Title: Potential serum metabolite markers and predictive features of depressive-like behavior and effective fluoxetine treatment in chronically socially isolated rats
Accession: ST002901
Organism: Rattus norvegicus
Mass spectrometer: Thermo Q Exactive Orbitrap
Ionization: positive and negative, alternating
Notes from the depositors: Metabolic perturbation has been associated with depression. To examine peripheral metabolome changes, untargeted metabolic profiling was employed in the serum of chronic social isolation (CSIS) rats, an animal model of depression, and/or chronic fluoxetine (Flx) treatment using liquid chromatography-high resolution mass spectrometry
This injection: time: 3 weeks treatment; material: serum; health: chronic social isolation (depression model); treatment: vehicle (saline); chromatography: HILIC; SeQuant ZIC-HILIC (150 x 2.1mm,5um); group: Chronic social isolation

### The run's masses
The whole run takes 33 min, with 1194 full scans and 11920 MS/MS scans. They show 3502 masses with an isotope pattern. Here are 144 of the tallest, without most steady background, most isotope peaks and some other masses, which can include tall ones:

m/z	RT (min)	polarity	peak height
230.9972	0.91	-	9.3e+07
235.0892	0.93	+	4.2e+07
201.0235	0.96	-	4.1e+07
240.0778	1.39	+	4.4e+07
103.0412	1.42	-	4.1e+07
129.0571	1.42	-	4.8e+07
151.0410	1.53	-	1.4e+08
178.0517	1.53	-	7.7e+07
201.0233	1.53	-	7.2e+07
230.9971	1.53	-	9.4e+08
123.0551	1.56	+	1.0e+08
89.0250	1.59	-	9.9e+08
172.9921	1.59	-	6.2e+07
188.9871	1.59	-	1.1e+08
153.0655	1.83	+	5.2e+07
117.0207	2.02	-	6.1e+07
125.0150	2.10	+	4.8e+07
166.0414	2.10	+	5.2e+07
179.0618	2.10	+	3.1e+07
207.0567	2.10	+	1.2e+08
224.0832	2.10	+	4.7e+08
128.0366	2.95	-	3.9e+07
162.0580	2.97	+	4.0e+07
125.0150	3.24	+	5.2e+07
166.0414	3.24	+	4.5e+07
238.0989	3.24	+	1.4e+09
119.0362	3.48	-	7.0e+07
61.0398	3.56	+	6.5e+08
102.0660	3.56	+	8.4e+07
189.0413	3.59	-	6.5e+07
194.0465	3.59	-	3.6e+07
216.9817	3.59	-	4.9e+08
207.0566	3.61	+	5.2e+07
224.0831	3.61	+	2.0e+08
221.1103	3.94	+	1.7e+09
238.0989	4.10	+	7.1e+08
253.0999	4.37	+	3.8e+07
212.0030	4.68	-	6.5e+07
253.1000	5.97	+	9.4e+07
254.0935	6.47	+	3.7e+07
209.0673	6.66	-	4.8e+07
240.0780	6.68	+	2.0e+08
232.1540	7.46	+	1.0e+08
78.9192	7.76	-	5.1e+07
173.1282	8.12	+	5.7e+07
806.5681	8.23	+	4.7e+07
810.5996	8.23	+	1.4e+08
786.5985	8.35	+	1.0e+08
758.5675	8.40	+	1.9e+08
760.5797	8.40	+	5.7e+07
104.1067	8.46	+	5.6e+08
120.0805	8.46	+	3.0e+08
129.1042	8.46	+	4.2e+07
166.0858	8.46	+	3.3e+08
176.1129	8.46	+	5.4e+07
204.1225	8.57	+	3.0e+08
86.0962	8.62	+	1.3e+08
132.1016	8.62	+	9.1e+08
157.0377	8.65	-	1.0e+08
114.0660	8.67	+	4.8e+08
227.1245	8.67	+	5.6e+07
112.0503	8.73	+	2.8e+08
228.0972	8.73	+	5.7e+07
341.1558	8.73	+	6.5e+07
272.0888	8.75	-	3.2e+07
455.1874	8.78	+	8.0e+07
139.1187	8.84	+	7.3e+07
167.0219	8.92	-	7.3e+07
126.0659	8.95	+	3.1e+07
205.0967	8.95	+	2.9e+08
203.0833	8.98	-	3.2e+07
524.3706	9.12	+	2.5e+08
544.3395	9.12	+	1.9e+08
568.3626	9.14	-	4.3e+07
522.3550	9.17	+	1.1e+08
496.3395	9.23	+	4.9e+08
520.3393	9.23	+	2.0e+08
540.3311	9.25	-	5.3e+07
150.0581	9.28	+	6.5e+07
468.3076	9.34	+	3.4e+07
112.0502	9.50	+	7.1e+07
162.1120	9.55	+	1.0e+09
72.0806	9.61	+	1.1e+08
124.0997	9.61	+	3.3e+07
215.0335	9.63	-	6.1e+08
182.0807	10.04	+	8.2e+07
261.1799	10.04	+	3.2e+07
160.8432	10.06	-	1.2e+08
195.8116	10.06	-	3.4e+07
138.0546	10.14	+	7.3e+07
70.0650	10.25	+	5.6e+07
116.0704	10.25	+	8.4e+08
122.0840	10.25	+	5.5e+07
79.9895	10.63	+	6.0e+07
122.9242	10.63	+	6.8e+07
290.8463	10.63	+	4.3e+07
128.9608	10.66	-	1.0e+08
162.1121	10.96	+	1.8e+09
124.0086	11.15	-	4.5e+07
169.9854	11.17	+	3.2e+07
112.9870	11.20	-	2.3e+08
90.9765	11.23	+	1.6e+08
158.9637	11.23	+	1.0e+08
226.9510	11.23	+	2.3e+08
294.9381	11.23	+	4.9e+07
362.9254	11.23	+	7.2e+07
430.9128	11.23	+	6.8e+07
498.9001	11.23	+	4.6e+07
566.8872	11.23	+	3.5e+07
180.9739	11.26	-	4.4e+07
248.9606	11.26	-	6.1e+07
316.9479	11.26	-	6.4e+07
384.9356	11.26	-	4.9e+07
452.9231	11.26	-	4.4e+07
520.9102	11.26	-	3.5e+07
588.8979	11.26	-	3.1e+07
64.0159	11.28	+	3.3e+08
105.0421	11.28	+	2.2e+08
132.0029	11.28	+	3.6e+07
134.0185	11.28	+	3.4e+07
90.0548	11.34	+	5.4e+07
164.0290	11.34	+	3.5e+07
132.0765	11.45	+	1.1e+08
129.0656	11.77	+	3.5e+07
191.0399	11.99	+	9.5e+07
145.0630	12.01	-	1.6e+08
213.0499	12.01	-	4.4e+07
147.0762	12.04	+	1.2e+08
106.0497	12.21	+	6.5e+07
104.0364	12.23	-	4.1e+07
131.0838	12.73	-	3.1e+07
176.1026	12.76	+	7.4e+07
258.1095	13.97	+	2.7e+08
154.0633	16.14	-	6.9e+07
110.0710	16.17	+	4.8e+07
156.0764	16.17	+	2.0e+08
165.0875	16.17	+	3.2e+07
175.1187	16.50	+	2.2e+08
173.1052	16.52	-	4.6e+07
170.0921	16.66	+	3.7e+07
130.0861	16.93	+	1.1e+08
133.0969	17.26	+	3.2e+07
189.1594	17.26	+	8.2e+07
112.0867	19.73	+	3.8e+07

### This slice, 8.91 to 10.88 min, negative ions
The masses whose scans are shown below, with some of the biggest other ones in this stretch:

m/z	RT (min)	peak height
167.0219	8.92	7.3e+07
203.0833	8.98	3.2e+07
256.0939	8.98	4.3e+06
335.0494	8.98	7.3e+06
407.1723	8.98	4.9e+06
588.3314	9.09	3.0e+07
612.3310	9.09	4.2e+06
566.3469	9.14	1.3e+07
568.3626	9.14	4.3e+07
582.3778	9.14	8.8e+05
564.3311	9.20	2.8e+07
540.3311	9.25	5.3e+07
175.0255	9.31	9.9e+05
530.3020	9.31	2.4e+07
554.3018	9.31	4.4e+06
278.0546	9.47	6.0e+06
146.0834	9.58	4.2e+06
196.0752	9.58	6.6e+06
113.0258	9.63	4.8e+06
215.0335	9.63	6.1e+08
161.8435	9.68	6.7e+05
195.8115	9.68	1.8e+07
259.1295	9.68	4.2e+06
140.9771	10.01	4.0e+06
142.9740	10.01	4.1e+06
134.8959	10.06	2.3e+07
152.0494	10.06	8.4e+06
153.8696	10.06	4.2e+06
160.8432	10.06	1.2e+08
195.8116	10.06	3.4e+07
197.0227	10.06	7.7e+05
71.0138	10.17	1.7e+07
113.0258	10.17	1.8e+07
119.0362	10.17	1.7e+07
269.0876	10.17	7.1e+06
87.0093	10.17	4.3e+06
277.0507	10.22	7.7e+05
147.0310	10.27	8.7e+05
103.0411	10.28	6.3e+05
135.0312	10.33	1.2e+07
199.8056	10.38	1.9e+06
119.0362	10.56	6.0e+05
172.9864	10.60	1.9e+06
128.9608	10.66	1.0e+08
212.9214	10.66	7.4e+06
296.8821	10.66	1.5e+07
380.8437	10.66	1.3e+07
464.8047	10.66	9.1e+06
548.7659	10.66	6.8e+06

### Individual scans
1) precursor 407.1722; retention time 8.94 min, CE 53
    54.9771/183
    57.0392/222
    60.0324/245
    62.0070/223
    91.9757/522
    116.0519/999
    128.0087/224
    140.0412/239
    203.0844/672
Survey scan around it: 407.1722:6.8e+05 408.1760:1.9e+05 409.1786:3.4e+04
The ion is C22H23N4O4-. A better scan would help confirm this.

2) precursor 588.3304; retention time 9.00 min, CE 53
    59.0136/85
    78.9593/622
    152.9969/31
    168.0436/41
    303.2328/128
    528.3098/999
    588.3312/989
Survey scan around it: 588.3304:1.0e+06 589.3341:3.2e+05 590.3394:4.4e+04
[M+HCOO]- of LPC 20:4, C28H50NO7P (rule-based lipid annotation).
Fragment ions:
  m/z 588.3312 C29H51NO9P- (precursor)
  m/z 528.3098 C27H47NO7P- loss of C2H4O2
  m/z 168.0436 C4H11NO4P-
  m/z 78.9593 O3P-
  m/z 59.0136 C2H3O2-

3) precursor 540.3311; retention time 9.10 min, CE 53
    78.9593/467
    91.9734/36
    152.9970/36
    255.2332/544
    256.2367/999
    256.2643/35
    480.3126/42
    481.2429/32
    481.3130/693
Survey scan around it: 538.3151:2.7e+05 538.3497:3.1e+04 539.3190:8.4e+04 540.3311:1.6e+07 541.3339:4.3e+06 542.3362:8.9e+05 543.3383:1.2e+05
Level 3: LPC 16:0 | C24H50NO7P | [M+HCOO]-. Branching and the place of the chain on the backbone are not determined.
Fragment ions:
  m/z 480.3126 C23H47NO7P- loss of C2H4O2
  m/z 255.2332 C16H31O2-
  m/z 78.9593 O3P-

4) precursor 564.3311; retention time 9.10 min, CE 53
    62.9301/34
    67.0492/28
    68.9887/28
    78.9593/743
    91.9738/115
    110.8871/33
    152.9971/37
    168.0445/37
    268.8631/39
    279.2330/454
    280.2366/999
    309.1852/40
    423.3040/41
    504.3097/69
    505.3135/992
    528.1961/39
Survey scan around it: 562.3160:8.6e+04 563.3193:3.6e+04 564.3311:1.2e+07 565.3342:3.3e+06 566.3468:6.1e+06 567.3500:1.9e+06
LPC 18:2, C26H50NO7P, [M+HCOO]-; lysophosphatidylcholine by its class-specific fragments. Double-bond position and branching are not determined.
Fragment ions:
  m/z 504.3097 C25H47NO7P- loss of C2H4O2
  m/z 423.3040 C25H44O3P- loss of C2H7NO6
  m/z 309.1852 C14H30O5P-
  m/z 279.2330 C18H31O2-
  m/z 78.9593 O3P-

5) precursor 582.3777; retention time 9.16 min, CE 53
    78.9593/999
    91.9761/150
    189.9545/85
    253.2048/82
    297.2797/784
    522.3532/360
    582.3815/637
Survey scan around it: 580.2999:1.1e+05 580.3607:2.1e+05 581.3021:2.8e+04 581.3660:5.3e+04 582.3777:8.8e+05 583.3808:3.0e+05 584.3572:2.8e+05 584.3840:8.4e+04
Tentatively the lipid LPC 19:0 (C27H56NO7P, [M+HCOO]-).
Fragment ions:
  m/z 582.3815 C28H57NO9P- (precursor)
  m/z 189.9545 C4HNO6P-
  m/z 78.9593 O3P-

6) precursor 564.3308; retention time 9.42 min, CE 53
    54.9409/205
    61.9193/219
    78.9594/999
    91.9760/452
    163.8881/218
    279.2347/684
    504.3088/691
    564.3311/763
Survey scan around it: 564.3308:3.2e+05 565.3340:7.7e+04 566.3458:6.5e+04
Lipid: LPC 18:2 (C26H50NO7P, [M+HCOO]-).
Fragment ions:
  m/z 564.3311 C27H51NO9P- (precursor)
  m/z 279.2347 C18H31O2-
  m/z 78.9594 O3P-

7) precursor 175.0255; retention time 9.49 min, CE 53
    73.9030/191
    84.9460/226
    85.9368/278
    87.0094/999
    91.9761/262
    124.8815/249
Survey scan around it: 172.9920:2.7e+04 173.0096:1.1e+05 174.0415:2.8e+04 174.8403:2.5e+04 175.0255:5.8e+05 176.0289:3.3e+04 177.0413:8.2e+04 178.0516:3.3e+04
Reads as inorganic or metal-containing ion.

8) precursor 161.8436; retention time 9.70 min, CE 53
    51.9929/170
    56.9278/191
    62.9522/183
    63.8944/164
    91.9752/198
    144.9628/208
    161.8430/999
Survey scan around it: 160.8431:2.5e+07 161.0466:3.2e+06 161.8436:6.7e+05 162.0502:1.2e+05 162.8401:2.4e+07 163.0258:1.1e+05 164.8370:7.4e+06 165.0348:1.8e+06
Reads as inorganic or metal-containing ion.

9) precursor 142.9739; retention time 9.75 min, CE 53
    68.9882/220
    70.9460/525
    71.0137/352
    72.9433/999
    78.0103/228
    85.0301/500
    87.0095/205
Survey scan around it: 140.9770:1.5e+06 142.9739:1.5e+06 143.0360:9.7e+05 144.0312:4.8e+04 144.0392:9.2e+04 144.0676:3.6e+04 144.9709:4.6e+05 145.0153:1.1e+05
Reads as inorganic or metal-containing ion.

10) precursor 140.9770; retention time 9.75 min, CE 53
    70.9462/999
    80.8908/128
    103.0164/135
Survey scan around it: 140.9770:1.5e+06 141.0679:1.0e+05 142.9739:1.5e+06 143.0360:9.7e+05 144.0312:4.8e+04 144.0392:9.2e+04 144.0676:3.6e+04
Reads as inorganic or metal-containing ion. A better scan would help confirm this.

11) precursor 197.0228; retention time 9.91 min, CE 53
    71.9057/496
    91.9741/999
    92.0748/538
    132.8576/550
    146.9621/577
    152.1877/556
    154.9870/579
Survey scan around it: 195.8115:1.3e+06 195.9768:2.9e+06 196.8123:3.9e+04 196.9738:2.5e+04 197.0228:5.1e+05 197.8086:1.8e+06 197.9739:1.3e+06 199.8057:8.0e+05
Reads as inorganic or metal-containing ion.

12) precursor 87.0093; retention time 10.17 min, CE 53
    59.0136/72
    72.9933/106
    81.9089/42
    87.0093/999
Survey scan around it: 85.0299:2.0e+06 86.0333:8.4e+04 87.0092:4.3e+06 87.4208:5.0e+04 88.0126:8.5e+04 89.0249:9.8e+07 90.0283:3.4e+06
Tentative composition C3H3O3-.
Fragment ions:
  m/z 87.0093 C3H3O3- (precursor)
  m/z 72.9933 C2HO3- loss of CH2
  m/z 59.0136 C2H3O2- loss of CO
Chance of each structure for C3H4O3 [M-H]-:
  Pyruvic acid, CC(=O)C(=O)O 0.09
  1,4-dioxaspiro[2.2]pentan-2-ol, OC1OC12CO2 0.03
  other 0.88

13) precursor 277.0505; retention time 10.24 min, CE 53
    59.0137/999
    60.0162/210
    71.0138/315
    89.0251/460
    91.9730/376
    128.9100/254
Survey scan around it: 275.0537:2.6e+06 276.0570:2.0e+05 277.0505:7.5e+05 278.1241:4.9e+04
No confident match or formula.

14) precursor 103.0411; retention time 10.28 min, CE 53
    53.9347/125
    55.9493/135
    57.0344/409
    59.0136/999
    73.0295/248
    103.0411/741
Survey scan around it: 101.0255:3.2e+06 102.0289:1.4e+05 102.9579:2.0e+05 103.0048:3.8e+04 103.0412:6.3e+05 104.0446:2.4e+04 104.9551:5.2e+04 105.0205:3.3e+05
No annotation.

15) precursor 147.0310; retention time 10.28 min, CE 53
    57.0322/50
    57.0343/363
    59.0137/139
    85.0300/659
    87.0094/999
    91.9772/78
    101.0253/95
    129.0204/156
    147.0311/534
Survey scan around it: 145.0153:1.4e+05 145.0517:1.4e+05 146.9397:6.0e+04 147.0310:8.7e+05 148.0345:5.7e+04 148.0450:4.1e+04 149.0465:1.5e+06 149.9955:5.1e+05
The ion is C5H7O5-.
Fragment ions:
  m/z 147.0311 C5H7O5- (precursor)
  m/z 129.0204 C5H5O4- loss of H2O
  m/z 101.0253 C4H5O3- loss of CH2O2
  m/z 87.0094 C3H3O3- loss of C2H4O2
  m/z 85.0300 C4H5O2- loss of CH2O3
  m/z 59.0137 C2H3O2- loss of C3H4O3
  m/z 57.0343 C3H5O- loss of C2H2O4

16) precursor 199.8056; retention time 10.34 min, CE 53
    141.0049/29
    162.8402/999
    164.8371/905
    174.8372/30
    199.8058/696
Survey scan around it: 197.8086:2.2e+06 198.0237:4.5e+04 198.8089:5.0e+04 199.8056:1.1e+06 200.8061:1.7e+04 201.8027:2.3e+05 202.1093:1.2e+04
Reads as inorganic or metal-containing ion.

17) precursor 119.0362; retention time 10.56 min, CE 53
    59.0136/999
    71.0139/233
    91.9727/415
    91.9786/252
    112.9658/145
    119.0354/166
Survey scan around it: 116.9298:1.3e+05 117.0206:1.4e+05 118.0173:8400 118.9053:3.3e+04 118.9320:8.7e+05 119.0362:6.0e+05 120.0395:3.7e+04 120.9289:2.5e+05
Tentative composition C5H3N4-. This ion alone may not settle the call. Much of the strong signal is not assigned to this ion. The spectrum may be mixed.

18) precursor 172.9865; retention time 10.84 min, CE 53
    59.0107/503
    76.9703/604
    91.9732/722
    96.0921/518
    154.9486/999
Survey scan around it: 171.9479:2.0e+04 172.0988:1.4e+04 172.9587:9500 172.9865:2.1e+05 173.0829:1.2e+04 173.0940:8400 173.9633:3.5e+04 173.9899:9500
Reads as inorganic or metal-containing ion.

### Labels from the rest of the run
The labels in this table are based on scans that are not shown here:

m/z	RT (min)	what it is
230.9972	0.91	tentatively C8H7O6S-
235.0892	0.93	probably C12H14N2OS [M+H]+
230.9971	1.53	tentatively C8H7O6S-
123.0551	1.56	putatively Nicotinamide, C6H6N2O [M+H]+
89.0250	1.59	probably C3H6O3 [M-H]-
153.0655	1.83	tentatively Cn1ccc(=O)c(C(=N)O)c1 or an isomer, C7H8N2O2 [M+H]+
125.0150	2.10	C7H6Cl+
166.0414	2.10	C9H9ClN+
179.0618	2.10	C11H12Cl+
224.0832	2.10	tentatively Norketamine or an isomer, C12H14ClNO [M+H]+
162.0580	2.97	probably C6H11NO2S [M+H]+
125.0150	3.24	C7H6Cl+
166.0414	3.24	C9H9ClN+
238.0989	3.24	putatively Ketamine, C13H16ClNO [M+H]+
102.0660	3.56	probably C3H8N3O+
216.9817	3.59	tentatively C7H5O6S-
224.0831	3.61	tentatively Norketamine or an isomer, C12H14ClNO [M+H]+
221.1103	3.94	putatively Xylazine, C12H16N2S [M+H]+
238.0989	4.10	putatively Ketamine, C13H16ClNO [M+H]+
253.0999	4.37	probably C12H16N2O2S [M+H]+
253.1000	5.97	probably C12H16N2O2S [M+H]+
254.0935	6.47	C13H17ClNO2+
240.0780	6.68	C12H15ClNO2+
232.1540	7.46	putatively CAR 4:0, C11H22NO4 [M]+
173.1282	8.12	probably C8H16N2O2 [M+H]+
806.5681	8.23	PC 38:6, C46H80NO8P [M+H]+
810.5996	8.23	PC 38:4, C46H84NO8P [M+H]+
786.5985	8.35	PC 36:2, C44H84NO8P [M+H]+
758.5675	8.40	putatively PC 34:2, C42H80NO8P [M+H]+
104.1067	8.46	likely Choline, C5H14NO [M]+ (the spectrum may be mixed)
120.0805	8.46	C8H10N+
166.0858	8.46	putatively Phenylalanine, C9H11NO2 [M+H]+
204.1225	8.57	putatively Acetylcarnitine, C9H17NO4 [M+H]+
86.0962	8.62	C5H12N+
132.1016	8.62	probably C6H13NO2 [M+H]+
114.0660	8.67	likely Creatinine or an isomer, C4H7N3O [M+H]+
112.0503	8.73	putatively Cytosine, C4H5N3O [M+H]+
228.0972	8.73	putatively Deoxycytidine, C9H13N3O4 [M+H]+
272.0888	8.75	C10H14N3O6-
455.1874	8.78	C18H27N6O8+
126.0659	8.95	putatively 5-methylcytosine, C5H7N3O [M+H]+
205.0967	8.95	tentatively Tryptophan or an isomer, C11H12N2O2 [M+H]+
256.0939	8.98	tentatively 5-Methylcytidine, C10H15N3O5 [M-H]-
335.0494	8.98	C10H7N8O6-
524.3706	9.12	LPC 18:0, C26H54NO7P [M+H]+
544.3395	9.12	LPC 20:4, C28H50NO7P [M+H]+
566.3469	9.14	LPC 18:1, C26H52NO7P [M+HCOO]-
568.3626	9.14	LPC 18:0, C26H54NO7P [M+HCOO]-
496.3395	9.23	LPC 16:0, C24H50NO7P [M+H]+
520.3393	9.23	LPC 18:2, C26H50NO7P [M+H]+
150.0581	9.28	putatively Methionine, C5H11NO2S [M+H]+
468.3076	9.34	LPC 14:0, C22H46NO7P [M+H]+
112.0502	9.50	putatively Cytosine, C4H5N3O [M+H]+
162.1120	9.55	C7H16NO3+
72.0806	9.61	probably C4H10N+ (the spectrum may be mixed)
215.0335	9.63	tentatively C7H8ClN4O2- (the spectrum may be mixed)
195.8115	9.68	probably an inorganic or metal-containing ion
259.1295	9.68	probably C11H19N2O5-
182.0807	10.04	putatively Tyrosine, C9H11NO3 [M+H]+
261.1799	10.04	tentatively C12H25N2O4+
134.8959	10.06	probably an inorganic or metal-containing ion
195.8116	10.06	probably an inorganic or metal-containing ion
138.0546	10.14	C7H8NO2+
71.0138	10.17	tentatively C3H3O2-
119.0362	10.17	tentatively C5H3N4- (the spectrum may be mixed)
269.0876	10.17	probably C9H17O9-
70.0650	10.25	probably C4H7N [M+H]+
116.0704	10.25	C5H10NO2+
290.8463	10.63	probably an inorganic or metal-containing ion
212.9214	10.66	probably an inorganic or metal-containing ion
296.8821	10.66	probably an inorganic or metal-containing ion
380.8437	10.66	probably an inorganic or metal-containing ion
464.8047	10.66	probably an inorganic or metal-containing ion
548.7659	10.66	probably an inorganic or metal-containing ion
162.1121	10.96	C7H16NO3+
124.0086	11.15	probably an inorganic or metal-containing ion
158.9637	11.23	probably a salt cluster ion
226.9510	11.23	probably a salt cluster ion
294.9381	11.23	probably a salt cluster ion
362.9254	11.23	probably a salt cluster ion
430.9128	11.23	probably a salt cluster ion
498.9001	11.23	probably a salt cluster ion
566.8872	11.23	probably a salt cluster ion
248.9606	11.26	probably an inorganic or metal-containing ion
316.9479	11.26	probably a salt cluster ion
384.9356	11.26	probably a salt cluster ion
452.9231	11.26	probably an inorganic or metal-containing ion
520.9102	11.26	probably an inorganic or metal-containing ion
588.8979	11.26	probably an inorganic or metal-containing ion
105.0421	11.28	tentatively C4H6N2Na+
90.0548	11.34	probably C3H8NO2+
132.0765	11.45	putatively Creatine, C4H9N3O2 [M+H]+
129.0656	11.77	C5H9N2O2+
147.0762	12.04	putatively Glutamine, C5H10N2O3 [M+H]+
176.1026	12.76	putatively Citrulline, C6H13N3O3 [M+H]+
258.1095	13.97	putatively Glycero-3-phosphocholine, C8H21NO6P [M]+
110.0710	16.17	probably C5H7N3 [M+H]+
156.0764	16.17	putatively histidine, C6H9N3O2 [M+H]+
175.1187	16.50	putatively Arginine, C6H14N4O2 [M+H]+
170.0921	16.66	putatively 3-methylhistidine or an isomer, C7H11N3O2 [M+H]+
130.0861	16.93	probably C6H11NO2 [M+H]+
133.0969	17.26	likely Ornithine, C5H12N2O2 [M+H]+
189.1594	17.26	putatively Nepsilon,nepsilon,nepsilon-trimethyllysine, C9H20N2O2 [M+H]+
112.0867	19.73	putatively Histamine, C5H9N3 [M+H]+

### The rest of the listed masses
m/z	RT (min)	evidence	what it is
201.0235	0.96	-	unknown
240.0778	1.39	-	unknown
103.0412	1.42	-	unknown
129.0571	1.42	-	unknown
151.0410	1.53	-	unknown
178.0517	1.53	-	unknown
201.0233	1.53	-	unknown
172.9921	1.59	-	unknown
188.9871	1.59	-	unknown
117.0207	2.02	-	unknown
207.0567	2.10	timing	probably [M+H-NH3]+ of the molecule that gives 224.0832 (tentatively Norketamine or an isomer)
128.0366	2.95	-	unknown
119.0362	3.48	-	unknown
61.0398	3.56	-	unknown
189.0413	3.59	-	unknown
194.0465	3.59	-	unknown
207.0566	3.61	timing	probably [M+H-NH3]+ of the molecule that gives 224.0831 (tentatively Norketamine or an isomer)
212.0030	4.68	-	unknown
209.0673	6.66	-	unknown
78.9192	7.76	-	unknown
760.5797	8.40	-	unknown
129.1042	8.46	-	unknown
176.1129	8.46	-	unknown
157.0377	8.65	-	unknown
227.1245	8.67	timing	probably [2M+H]+ of the molecule that gives 114.0660 (likely Creatinine or an isomer)
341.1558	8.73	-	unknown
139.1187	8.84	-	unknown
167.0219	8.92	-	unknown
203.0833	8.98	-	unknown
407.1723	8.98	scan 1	probably C22H23N4O4-
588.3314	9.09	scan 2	LPC 20:4, C28H50NO7P [M+HCOO]-
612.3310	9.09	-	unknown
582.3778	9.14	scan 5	tentatively LPC 19:0, C27H56NO7P [M+HCOO]-
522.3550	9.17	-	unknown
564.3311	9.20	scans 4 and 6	LPC 18:2, C26H50NO7P [M+HCOO]-
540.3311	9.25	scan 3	LPC 16:0, C24H50NO7P [M+HCOO]-
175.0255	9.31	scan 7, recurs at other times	probably an inorganic or metal-containing ion (perhaps background, or a peak's tail)
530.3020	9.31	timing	probably [M+Cl]- of the molecule that gives 540.3311 (LPC 16:0)
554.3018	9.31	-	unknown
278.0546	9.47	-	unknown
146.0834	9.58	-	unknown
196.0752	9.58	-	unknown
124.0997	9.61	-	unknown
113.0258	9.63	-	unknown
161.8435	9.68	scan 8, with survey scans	probably an isotope peak of 160.8430
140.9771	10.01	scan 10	probably an inorganic or metal-containing ion
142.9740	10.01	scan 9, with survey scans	probably an isotope peak of 140.9771
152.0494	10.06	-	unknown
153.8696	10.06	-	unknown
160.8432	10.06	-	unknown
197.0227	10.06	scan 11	probably an inorganic or metal-containing ion
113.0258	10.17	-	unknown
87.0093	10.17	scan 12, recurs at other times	tentatively C3H3O3- (perhaps background, or a peak's tail)
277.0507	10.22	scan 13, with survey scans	probably an isotope peak of 275.0538
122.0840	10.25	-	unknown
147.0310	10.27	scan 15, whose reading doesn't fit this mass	unknown
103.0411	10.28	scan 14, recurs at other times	unknown (perhaps background, or a peak's tail)
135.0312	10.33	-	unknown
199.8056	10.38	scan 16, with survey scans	probably an isotope peak of 197.8086
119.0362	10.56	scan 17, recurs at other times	tentatively C5H3N4- (the spectrum may be mixed) (perhaps background, or a peak's tail)
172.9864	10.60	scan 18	probably an inorganic or metal-containing ion
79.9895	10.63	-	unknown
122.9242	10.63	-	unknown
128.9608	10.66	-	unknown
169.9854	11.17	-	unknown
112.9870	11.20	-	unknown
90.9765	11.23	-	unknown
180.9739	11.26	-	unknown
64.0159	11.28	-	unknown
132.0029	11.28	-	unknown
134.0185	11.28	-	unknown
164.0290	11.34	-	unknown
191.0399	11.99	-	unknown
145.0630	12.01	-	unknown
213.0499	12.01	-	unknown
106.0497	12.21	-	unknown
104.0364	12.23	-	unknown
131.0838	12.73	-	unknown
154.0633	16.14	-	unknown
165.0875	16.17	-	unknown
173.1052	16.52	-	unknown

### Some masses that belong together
- At 2.10 min, 2 masses probably come from one molecule, tentatively Norketamine or an isomer (C12H14ClNO): 224.0832 [M+H]+ and 207.0567 [M+H-NH3]+.
- At 3.61 min, 2 masses probably come from one molecule, tentatively Norketamine or an isomer (C12H14ClNO): 224.0831 [M+H]+ and 207.0566 [M+H-NH3]+.
- At 8.67 min, 2 masses probably come from one molecule, likely Creatinine or an isomer (C4H7N3O): 114.0660 [M+H]+ and 227.1245 [2M+H]+.
- At 9.25 min, 2 masses probably come from one molecule, LPC 16:0 (C24H50NO7P): 540.3311 [M+HCOO]- and 530.3020 [M+Cl]-.